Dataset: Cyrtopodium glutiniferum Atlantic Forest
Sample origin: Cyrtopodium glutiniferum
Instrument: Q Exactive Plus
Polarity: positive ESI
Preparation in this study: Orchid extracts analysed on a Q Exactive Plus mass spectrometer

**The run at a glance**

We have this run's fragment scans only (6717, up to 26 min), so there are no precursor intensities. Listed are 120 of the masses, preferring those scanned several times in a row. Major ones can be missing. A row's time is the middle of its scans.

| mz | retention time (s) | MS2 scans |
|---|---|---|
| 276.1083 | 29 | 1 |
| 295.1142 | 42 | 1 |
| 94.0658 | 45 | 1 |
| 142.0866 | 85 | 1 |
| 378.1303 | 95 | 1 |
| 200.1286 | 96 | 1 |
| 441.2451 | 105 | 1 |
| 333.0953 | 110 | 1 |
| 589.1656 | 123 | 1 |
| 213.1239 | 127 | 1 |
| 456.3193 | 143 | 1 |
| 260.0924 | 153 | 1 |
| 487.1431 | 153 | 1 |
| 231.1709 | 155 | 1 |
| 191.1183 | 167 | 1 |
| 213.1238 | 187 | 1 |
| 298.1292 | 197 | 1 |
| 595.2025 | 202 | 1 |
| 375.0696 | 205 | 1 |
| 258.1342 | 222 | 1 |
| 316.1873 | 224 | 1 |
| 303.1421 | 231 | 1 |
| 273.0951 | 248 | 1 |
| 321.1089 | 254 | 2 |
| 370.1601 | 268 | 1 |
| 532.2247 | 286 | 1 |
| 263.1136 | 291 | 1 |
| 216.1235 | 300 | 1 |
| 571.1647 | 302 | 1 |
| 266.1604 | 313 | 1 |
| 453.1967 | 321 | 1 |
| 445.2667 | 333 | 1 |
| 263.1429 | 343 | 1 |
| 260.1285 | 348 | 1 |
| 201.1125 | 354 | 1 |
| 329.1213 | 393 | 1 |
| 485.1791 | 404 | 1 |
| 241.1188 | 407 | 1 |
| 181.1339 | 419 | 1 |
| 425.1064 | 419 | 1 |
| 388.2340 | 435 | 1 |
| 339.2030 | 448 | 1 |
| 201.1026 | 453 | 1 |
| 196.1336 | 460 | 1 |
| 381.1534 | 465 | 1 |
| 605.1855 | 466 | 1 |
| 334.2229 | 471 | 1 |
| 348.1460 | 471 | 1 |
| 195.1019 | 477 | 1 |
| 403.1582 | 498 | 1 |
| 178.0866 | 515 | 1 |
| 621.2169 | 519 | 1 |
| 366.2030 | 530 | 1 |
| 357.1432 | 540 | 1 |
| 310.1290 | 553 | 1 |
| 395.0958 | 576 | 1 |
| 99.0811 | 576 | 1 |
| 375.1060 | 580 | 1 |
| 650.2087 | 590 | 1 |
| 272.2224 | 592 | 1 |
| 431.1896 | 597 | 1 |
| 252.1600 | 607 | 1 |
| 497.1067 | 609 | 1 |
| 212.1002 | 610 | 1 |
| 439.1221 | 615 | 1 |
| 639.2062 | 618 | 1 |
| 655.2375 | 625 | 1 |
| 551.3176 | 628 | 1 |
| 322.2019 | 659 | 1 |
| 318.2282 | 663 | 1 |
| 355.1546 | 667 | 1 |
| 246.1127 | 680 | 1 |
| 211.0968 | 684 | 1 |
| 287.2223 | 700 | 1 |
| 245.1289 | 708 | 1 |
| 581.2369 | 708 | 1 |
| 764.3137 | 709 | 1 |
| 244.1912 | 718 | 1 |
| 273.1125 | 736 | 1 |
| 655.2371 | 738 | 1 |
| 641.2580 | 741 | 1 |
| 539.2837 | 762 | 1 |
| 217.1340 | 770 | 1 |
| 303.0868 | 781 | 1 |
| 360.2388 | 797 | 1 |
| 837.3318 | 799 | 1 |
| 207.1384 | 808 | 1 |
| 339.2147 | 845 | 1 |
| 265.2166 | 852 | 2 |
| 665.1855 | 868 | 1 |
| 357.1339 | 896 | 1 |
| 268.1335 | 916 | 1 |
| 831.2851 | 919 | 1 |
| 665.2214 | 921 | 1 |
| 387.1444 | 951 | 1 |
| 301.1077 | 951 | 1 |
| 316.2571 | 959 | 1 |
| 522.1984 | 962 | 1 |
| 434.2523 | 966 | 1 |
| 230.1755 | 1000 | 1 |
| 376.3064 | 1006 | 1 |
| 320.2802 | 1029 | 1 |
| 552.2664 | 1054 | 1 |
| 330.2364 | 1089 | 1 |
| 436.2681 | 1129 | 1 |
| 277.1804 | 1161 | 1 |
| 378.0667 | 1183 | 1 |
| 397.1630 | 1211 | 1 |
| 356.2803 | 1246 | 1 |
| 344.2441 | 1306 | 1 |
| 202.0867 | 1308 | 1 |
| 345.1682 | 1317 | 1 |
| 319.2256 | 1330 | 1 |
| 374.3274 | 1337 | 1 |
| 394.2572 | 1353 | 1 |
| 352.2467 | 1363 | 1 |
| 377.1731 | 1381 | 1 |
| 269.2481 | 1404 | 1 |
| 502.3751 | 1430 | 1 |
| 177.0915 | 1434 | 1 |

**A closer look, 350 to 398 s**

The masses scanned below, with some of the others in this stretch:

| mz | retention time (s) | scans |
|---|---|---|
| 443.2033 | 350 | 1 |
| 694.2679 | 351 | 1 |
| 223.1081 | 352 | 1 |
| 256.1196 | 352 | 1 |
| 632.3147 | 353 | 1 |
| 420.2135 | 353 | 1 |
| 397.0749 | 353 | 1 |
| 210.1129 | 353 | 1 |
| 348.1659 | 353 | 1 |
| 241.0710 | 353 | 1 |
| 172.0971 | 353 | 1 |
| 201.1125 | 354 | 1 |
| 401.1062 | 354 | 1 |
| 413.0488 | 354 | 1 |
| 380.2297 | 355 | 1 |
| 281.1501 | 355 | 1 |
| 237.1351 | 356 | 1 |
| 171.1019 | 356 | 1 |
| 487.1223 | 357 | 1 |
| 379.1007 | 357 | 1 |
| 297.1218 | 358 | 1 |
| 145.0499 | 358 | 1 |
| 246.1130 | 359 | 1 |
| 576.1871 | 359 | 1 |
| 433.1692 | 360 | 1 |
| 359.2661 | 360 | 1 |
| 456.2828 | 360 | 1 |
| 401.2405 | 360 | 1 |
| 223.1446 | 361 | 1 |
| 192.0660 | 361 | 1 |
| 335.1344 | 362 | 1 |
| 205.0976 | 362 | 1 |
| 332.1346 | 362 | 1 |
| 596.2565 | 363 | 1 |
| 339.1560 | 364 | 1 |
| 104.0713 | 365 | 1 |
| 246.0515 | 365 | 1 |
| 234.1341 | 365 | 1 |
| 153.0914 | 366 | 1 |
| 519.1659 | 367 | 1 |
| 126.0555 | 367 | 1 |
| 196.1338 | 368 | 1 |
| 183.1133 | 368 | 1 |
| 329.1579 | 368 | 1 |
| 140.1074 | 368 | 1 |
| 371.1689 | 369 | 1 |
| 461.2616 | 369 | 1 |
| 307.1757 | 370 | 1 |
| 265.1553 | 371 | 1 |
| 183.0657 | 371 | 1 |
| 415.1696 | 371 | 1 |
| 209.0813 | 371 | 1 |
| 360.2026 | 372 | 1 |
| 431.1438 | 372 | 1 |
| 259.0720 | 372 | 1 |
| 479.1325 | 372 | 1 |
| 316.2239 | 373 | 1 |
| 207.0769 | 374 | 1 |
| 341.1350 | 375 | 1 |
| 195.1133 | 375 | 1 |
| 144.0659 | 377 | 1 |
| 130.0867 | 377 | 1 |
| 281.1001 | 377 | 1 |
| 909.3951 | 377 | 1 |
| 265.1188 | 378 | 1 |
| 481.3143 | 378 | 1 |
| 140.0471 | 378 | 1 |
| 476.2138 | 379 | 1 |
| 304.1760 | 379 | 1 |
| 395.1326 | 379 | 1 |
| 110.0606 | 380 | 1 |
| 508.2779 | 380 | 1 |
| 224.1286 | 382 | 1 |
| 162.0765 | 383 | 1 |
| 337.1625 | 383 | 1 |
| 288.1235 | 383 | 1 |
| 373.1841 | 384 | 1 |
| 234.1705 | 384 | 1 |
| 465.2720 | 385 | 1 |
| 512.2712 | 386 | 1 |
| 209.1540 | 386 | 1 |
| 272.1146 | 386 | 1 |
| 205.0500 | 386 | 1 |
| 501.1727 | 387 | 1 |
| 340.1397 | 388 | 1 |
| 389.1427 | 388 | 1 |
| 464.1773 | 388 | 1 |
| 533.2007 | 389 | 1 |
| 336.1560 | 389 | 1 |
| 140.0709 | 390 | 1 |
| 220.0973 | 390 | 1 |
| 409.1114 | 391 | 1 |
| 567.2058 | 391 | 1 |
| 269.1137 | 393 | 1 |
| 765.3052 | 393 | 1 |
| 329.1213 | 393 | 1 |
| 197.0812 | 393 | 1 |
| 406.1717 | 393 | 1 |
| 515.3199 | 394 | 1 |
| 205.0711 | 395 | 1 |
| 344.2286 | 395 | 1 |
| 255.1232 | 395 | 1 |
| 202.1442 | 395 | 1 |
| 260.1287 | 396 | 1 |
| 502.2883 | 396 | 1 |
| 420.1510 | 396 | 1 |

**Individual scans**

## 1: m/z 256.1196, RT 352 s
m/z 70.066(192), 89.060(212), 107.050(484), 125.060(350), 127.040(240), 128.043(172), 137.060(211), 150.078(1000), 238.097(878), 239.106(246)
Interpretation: Fragments with one fitting formula: 150.078 C6H8N5+, 127.040 C6H7O3+, 125.060 C7H9O2+, 107.050 C7H7O+, 89.060 C4H9O2+, 70.066 C4H8N+.

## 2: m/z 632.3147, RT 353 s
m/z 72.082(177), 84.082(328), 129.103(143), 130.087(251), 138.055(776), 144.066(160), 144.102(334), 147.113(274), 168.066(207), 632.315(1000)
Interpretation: Ion C27H46N5O12+, likely [M+H]+ of C27H45N5O12; structure open. Class: Carboxylic acids and derivatives.
Assigned peaks:
- m/z 632.315 precursor
- m/z 168.066 C8H10NO3+
- m/z 147.113 C6H15N2O2+
- m/z 144.102 C7H14NO2+
- m/z 144.066 C6H10NO3+
- m/z 138.055 C7H8NO2+
- m/z 130.087 C6H12NO2+
- m/z 129.103 C6H13N2O+
- m/z 84.082 C5H10N+
- m/z 72.082 C4H10N+

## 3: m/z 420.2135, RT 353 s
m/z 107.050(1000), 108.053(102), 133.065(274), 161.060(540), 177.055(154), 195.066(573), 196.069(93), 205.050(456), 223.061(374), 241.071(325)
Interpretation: Fragments with one fitting formula: 133.065 C9H9O+, 107.050 C7H7O+.

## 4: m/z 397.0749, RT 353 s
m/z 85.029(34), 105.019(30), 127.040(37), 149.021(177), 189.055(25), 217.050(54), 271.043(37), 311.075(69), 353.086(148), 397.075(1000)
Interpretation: Neutral losses: CO2 to 353.086, C3H2O3 to 311.075. Fragments with one fitting formula: 127.040 C6H7O3+, 105.019 C3H5O4+, 85.029 C4H5O2+.

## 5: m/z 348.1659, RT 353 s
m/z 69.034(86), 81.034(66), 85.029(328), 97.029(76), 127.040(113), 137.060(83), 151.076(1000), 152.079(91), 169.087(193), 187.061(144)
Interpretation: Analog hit: 3-[4-[(2S,3R,4S,5S,6R)-3,4,5-trihydroxy-6-(hydroxymethyl)oxan-2-yl]oxyphenyl]prop-2-enoic acid | O=C(O)C=Cc1ccc(OC2OC(CO)C(O)C(O)C2O)cc1 | [M+NH4]+ | delta +4.0313 | +H4. Likely C15H22O8, observed as [M+NH4]+. Probably four more hydrogens; the site is not known. The scaffold is a hypothesis.
Assigned peaks:
- m/z 169.087 C9H13O3+ loss of C6H13NO5
- m/z 151.076 C9H11O2+ loss of C6H15NO6
- m/z 127.040 C6H7O3+
- m/z 97.029 C5H5O2+
- m/z 85.029 C4H5O2+
- m/z 81.034 C5H5O+
- m/z 69.034 C4H5O+

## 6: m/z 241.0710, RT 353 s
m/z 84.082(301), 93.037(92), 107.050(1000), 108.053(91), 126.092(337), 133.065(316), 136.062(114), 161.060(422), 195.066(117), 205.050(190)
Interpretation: Neutral losses: 2 H2O to 205.050, CH2O2 to 195.066. Fragments with one fitting formula: 136.062 C5H6N5+, 107.050 C7H7O+.

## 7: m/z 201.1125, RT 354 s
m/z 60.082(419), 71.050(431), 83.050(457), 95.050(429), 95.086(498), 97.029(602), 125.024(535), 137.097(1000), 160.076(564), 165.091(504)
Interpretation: Neutral losses: 2 H2O to 165.091, CH2O2 + H2O to 137.097. Fragments with one fitting formula: 137.097 C9H13O+, 97.029 C5H5O2+, 95.086 C7H11+, 95.050 C6H7O+, 83.050 C5H7O+, 71.050 C4H7O+.

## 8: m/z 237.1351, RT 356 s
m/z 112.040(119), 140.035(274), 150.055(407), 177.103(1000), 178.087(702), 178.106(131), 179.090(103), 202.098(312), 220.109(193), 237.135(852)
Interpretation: Composition C11H17N4O2+; not identified further.
Assigned peaks:
- m/z 237.135 precursor
- m/z 220.109 C11H14N3O2+ loss of NH3
- m/z 202.098 C11H12N3O+ loss of H2O + NH3
- m/z 178.087 C10H12NO2+ loss of CH5N3
- m/z 177.103 C10H13N2O+ loss of CH4N2O
- m/z 150.055 C8H8NO2+ loss of C3H9N3
- m/z 140.035 C4H4N4O2+•
- m/z 112.040 C5H6NO2+ loss of C6H11N3

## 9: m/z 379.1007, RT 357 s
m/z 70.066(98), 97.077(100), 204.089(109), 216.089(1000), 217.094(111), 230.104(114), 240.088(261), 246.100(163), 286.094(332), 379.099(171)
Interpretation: Fragments with one fitting formula: 97.077 C5H9N2+, 70.066 C4H8N+.

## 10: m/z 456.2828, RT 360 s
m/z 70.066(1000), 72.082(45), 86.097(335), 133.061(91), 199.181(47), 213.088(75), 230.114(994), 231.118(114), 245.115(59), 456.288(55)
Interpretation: Ion C21H38N5O6+, likely [M+H]+ of C21H37N5O6; structure open.
Assigned peaks:
- m/z 456.288 precursor
- m/z 245.115 C10H17N2O5+
- m/z 230.114 C9H16N3O4+
- m/z 213.088 C9H13N2O4+
- m/z 199.181 C11H23N2O+
- m/z 133.061 C4H9N2O3+
- m/z 86.097 C5H12N+
- m/z 72.082 C4H10N+
- m/z 70.066 C4H8N+

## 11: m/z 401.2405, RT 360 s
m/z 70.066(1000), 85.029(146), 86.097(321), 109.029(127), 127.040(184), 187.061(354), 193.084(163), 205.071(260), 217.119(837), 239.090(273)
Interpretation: Ion C18H33N4O6+, likely [M+H]+ of C18H32N4O6; structure open.
Assigned peaks:
- m/z 217.119 C9H17N2O4+ loss of C9H16N2O2
- m/z 187.061 C8H11O5+
- m/z 127.040 C6H7O3+
- m/z 109.029 C6H5O2+
- m/z 86.097 C5H12N+
- m/z 85.029 C4H5O2+
- m/z 70.066 C4H8N+

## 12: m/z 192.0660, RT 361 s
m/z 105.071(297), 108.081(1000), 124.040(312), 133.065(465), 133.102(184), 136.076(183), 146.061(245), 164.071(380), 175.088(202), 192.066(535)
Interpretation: Composition C10H10NO3+; not identified further.
Assigned peaks:
- m/z 192.066 precursor
- m/z 164.071 C9H10NO2+ loss of CO
- m/z 146.061 C9H8NO+ loss of CH2O2
- m/z 136.076 C8H10NO+ loss of C2O2
- m/z 133.065 C9H9O+ loss of CHNO2
- m/z 124.040 C6H6NO2+ loss of C4H4O
- m/z 108.081 C7H10N+ loss of C3O3
- m/z 105.071 C8H9+ loss of C2HNO3

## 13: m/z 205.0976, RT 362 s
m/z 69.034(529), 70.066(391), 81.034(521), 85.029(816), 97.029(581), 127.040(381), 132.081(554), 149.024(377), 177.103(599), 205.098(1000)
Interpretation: Level 4: C11H13N2O2+.
Assigned peaks:
- m/z 205.098 precursor
- m/z 177.103 C10H13N2O+ loss of CO
- m/z 132.081 C9H10N+ loss of C2H3NO2
- m/z 97.029 C5H5O2+ loss of C6H8N2
- m/z 85.029 C4H5O2+ loss of C7H8N2
- m/z 81.034 C5H5O+ loss of C6H8N2O
- m/z 70.066 C4H8N+ loss of C7H5NO2
- m/z 69.034 C4H5O+ loss of C7H8N2O

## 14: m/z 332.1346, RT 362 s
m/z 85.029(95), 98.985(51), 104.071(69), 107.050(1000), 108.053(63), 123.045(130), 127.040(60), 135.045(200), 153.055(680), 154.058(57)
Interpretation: Composition C14H22NO8+; not identified further.
Assigned peaks:
- m/z 153.055 C8H9O3+ loss of C6H13NO5
- m/z 135.045 C8H7O2+ loss of C6H15NO6
- m/z 127.040 C6H7O3+
- m/z 123.045 C7H7O2+
- m/z 107.050 C7H7O+
- m/z 85.029 C4H5O2+

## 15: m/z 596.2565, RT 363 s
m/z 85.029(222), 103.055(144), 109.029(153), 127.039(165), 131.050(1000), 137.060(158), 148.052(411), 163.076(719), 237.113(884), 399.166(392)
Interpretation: Ion C25H42NO15+, likely [M+NH4]+ of C25H38O15; structure open.
Assigned peaks:
- m/z 399.166 C19H27O9+ loss of C6H15NO6
- m/z 237.113 C13H17O4+
- m/z 163.076 C10H11O2+
- m/z 148.052 C9H8O2+•
- m/z 137.060 C8H9O2+
- m/z 131.050 C9H7O+
- m/z 127.039 C6H7O3+
- m/z 109.029 C6H5O2+
- m/z 103.055 C8H7+
- m/z 85.029 C4H5O2+

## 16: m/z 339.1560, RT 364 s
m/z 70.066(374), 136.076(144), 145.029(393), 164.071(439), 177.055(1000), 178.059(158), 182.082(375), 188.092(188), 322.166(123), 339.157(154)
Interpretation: Ion C16H23N2O6+, likely [M+NH4]+ of C16H19NO6; structure open.
Assigned peaks:
- m/z 339.157 precursor
- m/z 188.092 C8H14NO4+ loss of C8H9NO2
- m/z 182.082 C9H12NO3+ loss of C7H11NO3
- m/z 177.055 C10H9O3+ loss of C6H14N2O3
- m/z 164.071 C9H10NO2+ loss of C7H13NO4
- m/z 145.029 C9H5O2+ loss of C7H18N2O4
- m/z 136.076 C8H10NO+
- m/z 70.066 C4H8N+

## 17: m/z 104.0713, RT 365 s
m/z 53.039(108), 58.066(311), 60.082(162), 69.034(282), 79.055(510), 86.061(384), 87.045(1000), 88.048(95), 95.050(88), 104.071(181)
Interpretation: Ion C4H10NO2+, likely [M+H]+ of C4H9NO2; structure open.
Assigned peaks:
- m/z 104.071 precursor
- m/z 87.045 C4H7O2+ loss of NH3
- m/z 86.061 C4H8NO+ loss of H2O
- m/z 69.034 C4H5O+ loss of H2O + NH3
- m/z 60.082 C3H10N+ loss of CO2
- m/z 58.066 C3H8N+ loss of CH2O2
Possible structures for C4H9NO2 [M+H]+ (probability):
- 0.13 gamma-Aminobutyric acid, NCCCC(=O)O
- 0.87 none of these

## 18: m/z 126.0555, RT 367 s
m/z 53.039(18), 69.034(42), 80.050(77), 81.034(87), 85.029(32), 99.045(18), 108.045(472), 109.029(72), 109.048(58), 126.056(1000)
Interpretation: Composition C6H8NO2+; not identified further.
Assigned peaks:
- m/z 126.056 precursor
- m/z 109.029 C6H5O2+ loss of NH3
- m/z 108.045 C6H6NO+ loss of H2O
- m/z 85.029 C4H5O2+ loss of C2H3N
- m/z 81.034 C5H5O+ loss of CH3NO
- m/z 80.050 C5H6N+ loss of CH2O2
- m/z 69.034 C4H5O+ loss of C2H3NO

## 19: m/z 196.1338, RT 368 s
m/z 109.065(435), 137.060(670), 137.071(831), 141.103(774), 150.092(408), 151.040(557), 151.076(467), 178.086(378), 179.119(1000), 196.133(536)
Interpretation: Composition C11H18NO2+; not identified further.
Assigned peaks:
- m/z 196.133 precursor
- m/z 151.076 C9H11O2+ loss of C2H7N
- m/z 150.092 C9H12NO+ loss of C2H6O
- m/z 137.060 C8H9O2+ loss of C3H9N
- m/z 109.065 C7H9O+ loss of C4H9NO

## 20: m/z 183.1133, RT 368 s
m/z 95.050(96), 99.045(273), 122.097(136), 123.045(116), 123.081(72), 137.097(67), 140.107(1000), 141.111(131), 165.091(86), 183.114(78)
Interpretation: Composition C9H15N2O2+; not identified further.
Assigned peaks:
- m/z 183.114 precursor
- m/z 140.107 C8H14NO+ loss of HNCO
- m/z 123.081 C8H11O+ loss of CH4N2O
- m/z 123.045 C7H7O2+ loss of C2H8N2
- m/z 122.097 C8H12N+ loss of CH3NO2
- m/z 99.045 C5H7O2+ loss of C4H8N2
- m/z 95.050 C6H7O+ loss of C3H8N2O

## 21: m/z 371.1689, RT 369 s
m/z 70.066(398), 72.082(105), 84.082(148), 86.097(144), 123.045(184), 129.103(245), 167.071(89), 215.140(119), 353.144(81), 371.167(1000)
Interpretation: Fragments with one fitting formula: 129.103 C6H13N2O+, 123.045 C7H7O2+, 86.097 C5H12N+, 72.082 C4H10N+.

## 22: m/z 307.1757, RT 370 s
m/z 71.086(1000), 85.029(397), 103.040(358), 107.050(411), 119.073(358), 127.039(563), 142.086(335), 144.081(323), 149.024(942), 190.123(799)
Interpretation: Fragments with one fitting formula: 107.050 C7H7O+, 103.040 C4H7O3+, 85.029 C4H5O2+.

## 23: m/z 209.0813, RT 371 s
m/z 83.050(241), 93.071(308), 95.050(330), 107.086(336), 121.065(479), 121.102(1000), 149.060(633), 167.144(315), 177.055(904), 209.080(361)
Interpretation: Composition C11H13O4+; not identified further. May be an in-source fragment.
Assigned peaks:
- m/z 209.080 precursor
- m/z 177.055 C10H9O3+ loss of CH4O
- m/z 149.060 C9H9O2+ loss of C2H4O2
- m/z 121.102 C9H13+ loss of C2O4
- m/z 121.065 C8H9O+ loss of C3H4O3
- m/z 107.086 C8H11+ loss of C3H2O4
- m/z 95.050 C6H7O+ loss of C5H6O3
- m/z 93.071 C7H9+ loss of C4H4O4
- m/z 83.050 C5H7O+ loss of C6H6O3

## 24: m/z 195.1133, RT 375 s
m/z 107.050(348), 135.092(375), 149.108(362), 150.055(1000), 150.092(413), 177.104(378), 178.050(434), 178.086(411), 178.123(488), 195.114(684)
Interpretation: Composition C10H15N2O2+; not identified further.
Assigned peaks:
- m/z 195.114 precursor
- m/z 178.086 C10H12NO2+ loss of NH3
- m/z 177.104 C10H13N2O+ loss of H2O
- m/z 150.092 C9H12NO+ loss of CH3NO
- m/z 150.055 C8H8NO2+ loss of C2H7N
- m/z 149.108 C9H13N2+ loss of CH2O2
- m/z 135.092 C8H11N2+ loss of C2H4O2
- m/z 107.050 C7H7O+ loss of C3H8N2O

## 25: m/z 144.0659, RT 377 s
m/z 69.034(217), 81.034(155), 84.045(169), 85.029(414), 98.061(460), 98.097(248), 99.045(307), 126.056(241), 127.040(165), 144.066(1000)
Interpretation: Composition C6H10NO3+; not identified further.
Assigned peaks:
- m/z 144.066 precursor
- m/z 127.040 C6H7O3+ loss of NH3
- m/z 126.056 C6H8NO2+ loss of H2O
- m/z 99.045 C5H7O2+ loss of CH3NO
- m/z 98.061 C5H8NO+ loss of CH2O2
- m/z 85.029 C4H5O2+ loss of C2H5NO
- m/z 84.045 C4H6NO+ loss of C2H4O2
- m/z 81.034 C5H5O+ loss of CH5NO2
- m/z 69.034 C4H5O+ loss of C2H5NO2

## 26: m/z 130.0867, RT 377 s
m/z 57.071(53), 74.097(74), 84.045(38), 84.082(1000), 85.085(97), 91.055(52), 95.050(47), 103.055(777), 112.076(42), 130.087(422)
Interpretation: Ion C6H12NO2+, likely [M+H]+ of C6H11NO2; structure open.
Assigned peaks:
- m/z 130.087 precursor
- m/z 112.076 C6H10NO+ loss of H2O
- m/z 95.050 C6H7O+ loss of H2O + NH3
- m/z 84.082 C5H10N+ loss of CH2O2
- m/z 74.097 C4H12N+ loss of C2O2
- m/z 57.071 C4H9+ loss of C2H3NO2

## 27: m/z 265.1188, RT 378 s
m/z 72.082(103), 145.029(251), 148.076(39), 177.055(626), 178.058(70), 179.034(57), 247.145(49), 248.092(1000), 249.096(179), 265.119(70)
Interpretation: Composition C13H17N2O4+; not identified further.
Assigned peaks:
- m/z 265.119 precursor
- m/z 248.092 C13H14NO4+ loss of NH3
- m/z 179.034 C9H7O4+ loss of C4H10N2
- m/z 177.055 C10H9O3+ loss of C3H8N2O
- m/z 145.029 C9H5O2+ loss of C4H12N2O2
- m/z 72.082 C4H10N+ loss of C9H7NO4
Possible structures (probability):
- 0.24 2-cyanoethyl (E)-3-(4-hydroxy-3-methoxyphenyl)prop-2-enoate, COc1cc(C=CC(=O)OCCC#N)ccc1O as [M+NH4]+
- 0.13 COc1cc(C=CC(=O)NCCC(N)=O)ccc1O as [M+H]+ (in silico)
- 0.63 none of these

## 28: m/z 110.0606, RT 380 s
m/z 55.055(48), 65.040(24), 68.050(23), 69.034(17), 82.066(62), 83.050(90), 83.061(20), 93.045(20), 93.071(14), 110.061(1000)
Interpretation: Composition C6H8NO+; not identified further.
Assigned peaks:
- m/z 110.061 precursor
- m/z 83.050 C5H7O+ loss of HCN
- m/z 82.066 C5H8N+ loss of CO
- m/z 69.034 C4H5O+ loss of C2H3N
- m/z 68.050 C4H6N+ loss of C2H2O
- m/z 65.040 C5H5+ loss of CH3NO
- m/z 55.055 C4H7+ loss of C2HNO

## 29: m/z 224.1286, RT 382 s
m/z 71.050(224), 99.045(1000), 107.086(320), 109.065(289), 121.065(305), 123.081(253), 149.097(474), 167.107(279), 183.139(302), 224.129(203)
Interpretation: Composition C12H18NO3+; not identified further.
Assigned peaks:
- m/z 224.129 precursor
- m/z 167.107 C10H15O2+ loss of C2H3NO
- m/z 149.097 C10H13O+ loss of C2H5NO2
- m/z 123.081 C8H11O+ loss of C4H7NO2
- m/z 121.065 C8H9O+ loss of C4H9NO2
- m/z 109.065 C7H9O+ loss of C5H9NO2
- m/z 107.086 C8H11+ loss of C4H7NO3
- m/z 99.045 C5H7O2+ loss of C7H11NO
- m/z 71.050 C4H7O+ loss of C8H11NO2

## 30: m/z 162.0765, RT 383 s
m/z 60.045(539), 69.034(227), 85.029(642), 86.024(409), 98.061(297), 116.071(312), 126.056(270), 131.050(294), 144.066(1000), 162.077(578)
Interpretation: Composition C6H12NO4+; not identified further.
Assigned peaks:
- m/z 162.077 precursor
- m/z 144.066 C6H10NO3+ loss of H2O
- m/z 126.056 C6H8NO2+ loss of 2 H2O
- m/z 116.071 C5H10NO2+ loss of CH2O2
- m/z 98.061 C5H8NO+ loss of CH2O2 + H2O
- m/z 86.024 C3H4NO2+ loss of C3H8O2
- m/z 85.029 C4H5O2+ loss of C2H7NO2
- m/z 69.034 C4H5O+ loss of C2H7NO3
- m/z 60.045 C2H6NO+ loss of C4H6O3
Possible structures (probability):
- 0.11 2-amino-3,4,5,6-tetrahydroxyhexanal, NC(C=O)C(O)C(O)C(O)CO as [M+H-H2O]+
- 0.05 Glucosamine, NC1C(O)OC(CO)C(O)C1O as [M+H-H2O]+
- 0.03 3-amino-2,3-dideoxy-scyllo-inosose, NC1CC(=O)C(O)C(O)C1O as [M+H]+
- 0.81 none of these

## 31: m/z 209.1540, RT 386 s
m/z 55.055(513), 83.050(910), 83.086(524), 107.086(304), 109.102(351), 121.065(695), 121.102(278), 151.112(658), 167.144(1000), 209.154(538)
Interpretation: Composition C13H21O2+; not identified further.
Assigned peaks:
- m/z 209.154 precursor
- m/z 167.144 C11H19O+ loss of C2H2O
- m/z 151.112 C10H15O+ loss of C3H6O
- m/z 121.102 C9H13+ loss of C4H8O2
- m/z 121.065 C8H9O+ loss of C5H12O
- m/z 109.102 C8H13+ loss of C5H8O2
- m/z 107.086 C8H11+ loss of C5H10O2
- m/z 83.086 C6H11+ loss of C7H10O2
- m/z 83.050 C5H7O+ loss of C8H14O
- m/z 55.055 C4H7+ loss of C9H14O2

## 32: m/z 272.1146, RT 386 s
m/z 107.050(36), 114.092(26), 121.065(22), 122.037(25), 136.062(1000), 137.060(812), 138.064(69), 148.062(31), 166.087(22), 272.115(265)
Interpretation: Best ion formula, uncertain: C13H14N5O2+.
Assigned peaks:
- m/z 272.115 precursor
- m/z 137.060 C8H9O2+ loss of C5H5N5
- m/z 136.062 C5H6N5+ loss of C8H8O2

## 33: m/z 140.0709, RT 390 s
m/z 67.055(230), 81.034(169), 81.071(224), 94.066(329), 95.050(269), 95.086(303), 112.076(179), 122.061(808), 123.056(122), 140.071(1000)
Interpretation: Composition C7H10NO2+; not identified further.
Assigned peaks:
- m/z 140.071 precursor
- m/z 122.061 C7H8NO+ loss of H2O
- m/z 112.076 C6H10NO+ loss of CO
- m/z 95.050 C6H7O+ loss of CH3NO
- m/z 94.066 C6H8N+ loss of CH2O2
- m/z 81.071 C6H9+ loss of CHNO2
- m/z 81.034 C5H5O+ loss of C2H5NO
- m/z 67.055 C5H7+ loss of C2H3NO2

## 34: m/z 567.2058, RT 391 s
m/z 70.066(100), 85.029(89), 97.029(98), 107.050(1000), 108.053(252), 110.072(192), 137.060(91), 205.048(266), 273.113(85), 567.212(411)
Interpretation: Ion C25H36NaO13+, likely [M+Na]+ of C25H36O13; structure open. A better scan would help confirm this.
Assigned peaks:
- m/z 567.212 precursor
- m/z 273.113 C16H17O4+
- m/z 205.048 C9H10NaO4+
- m/z 137.060 C8H9O2+
- m/z 107.050 C7H7O+
- m/z 97.029 C5H5O2+
- m/z 85.029 C4H5O2+

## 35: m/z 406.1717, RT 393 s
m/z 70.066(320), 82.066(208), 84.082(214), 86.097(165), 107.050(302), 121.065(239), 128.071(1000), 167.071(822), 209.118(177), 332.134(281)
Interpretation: Composition C17H28NO10+; not identified further.
Assigned peaks:
- m/z 209.118 C12H17O3+ loss of C5H11NO7
- m/z 167.071 C9H11O3+
- m/z 121.065 C8H9O+
- m/z 107.050 C7H7O+

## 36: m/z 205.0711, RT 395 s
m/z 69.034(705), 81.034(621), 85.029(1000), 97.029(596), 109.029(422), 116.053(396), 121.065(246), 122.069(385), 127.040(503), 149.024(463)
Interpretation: Composition C8H13O6+; not identified further.
Assigned peaks:
- m/z 127.040 C6H7O3+ loss of C2H6O3
- m/z 109.029 C6H5O2+
- m/z 97.029 C5H5O2+ loss of C3H8O4
- m/z 85.029 C4H5O2+ loss of C4H8O4
- m/z 81.034 C5H5O+ loss of C3H8O5
- m/z 69.034 C4H5O+ loss of C4H8O5

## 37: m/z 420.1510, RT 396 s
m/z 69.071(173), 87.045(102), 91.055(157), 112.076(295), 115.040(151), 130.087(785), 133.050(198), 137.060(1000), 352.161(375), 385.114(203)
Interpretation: Composition C17H26NO11+; not identified further.
Assigned peaks:
- m/z 137.060 C8H9O2+
- m/z 133.050 C5H9O4+
- m/z 115.040 C5H7O3+
- m/z 91.055 C7H7+
- m/z 87.045 C4H7O2+
- m/z 69.071 C5H9+

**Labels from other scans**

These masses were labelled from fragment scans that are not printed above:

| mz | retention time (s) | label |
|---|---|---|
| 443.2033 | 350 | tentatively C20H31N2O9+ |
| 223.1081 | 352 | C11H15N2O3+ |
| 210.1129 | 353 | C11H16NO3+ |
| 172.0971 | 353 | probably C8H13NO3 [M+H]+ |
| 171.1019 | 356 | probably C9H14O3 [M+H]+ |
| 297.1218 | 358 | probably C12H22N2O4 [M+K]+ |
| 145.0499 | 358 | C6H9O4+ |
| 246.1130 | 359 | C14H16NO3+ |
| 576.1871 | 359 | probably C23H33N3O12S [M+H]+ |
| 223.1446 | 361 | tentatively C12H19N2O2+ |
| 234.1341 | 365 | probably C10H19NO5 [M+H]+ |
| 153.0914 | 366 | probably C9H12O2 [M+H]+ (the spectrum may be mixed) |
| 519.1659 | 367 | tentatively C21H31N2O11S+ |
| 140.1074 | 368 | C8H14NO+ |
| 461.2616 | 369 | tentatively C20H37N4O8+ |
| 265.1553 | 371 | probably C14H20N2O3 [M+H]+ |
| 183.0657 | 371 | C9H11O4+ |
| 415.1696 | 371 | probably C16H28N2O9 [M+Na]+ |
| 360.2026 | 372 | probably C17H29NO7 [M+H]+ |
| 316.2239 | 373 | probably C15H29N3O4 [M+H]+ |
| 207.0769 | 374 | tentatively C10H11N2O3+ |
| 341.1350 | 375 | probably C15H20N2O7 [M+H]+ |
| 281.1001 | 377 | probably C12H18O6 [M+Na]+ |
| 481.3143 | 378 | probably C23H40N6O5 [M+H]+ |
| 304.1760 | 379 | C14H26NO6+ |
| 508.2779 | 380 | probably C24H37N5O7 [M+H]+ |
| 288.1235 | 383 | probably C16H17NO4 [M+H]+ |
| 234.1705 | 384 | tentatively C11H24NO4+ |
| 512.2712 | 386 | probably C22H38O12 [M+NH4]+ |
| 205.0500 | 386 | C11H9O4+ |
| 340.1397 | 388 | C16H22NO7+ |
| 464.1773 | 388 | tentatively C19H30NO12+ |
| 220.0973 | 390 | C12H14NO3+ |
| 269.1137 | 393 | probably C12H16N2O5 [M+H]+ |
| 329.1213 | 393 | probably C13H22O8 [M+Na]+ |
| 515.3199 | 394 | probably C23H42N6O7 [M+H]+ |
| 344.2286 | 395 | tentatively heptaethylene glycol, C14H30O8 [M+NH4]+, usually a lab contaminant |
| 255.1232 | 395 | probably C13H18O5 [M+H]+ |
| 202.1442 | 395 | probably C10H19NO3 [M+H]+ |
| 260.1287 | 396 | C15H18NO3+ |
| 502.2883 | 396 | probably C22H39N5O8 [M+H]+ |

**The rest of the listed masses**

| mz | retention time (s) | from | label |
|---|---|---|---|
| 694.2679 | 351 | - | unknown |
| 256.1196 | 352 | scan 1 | unknown |
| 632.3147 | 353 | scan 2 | probably C27H45N5O12 [M+H]+ |
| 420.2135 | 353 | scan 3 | unknown |
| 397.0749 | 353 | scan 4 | unknown |
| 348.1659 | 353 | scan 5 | probably C15H22O8 [M+NH4]+ |
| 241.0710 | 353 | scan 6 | unknown |
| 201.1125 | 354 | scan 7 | unknown |
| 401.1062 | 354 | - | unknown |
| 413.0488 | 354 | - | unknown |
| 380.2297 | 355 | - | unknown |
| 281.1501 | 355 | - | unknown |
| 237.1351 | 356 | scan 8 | C11H17N4O2+ |
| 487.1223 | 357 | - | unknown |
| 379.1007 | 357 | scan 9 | unknown |
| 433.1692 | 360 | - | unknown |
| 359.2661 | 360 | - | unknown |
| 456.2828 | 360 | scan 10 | probably C21H37N5O6 [M+H]+ |
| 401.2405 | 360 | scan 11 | probably C18H32N4O6 [M+H]+ |
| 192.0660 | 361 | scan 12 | C10H10NO3+ |
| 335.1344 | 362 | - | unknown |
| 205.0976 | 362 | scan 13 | C11H13N2O2+ |
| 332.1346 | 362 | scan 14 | C14H22NO8+ |
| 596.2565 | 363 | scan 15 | probably C25H38O15 [M+NH4]+ |
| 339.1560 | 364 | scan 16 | probably C16H19NO6 [M+NH4]+ |
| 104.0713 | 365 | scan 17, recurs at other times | probably C4H9NO2 [M+H]+ (perhaps background, or a peak's tail) |
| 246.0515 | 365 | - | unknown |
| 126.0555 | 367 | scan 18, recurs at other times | C6H8NO2+ (perhaps background, or a peak's tail) |
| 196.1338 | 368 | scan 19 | C11H18NO2+ |
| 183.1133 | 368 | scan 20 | C9H15N2O2+ |
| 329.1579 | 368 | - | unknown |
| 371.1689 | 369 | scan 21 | unknown |
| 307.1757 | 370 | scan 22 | unknown |
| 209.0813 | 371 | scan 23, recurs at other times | C11H13O4+ (perhaps background, or a peak's tail) |
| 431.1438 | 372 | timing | probably [M+K]+ of the molecule that gives 415.1696 (C16H28N2O9) |
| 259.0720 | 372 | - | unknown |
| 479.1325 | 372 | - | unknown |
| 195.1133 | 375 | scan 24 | C10H15N2O2+ |
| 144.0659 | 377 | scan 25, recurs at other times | C6H10NO3+ (perhaps background, or a peak's tail) |
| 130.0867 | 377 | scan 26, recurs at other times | probably C6H11NO2 [M+H]+ (perhaps background, or a peak's tail) |
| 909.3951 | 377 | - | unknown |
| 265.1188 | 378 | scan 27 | C13H17N2O4+ |
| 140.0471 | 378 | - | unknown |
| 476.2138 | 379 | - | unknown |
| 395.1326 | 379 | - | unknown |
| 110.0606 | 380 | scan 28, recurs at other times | C6H8NO+ (perhaps background, or a peak's tail) |
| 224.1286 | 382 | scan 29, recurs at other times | C12H18NO3+ (perhaps background, or a peak's tail) |
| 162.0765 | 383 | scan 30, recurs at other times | C6H12NO4+ (perhaps background, or a peak's tail) |
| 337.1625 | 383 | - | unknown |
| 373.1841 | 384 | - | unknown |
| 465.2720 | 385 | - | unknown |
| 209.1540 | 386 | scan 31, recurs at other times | C13H21O2+ (perhaps background, or a peak's tail) |
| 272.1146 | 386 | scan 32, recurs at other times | tentatively C13H14N5O2+ (perhaps background, or a peak's tail) |
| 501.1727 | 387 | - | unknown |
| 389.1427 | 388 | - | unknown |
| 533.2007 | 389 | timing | probably [M+K]+ of the molecule that gives 512.2712 (C22H38O12) |
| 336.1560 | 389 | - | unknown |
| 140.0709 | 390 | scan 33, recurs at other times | C7H10NO2+ (perhaps background, or a peak's tail) |
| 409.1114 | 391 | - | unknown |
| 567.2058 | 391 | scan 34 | probably C25H36O13 [M+Na]+ |
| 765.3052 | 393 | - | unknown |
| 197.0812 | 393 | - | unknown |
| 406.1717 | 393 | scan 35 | C17H28NO10+ |
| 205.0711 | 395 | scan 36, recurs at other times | C8H13O6+ (perhaps background, or a peak's tail) |
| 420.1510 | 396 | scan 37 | C17H26NO11+ |

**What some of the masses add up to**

- At 371 s, 2 masses probably come from one molecule, C16H28N2O9: 415.1696 [M+Na]+ and 431.1438 [M+K]+.
- At 386 s, 2 masses probably come from one molecule, C22H38O12: 512.2712 [M+NH4]+ and 533.2007 [M+K]+.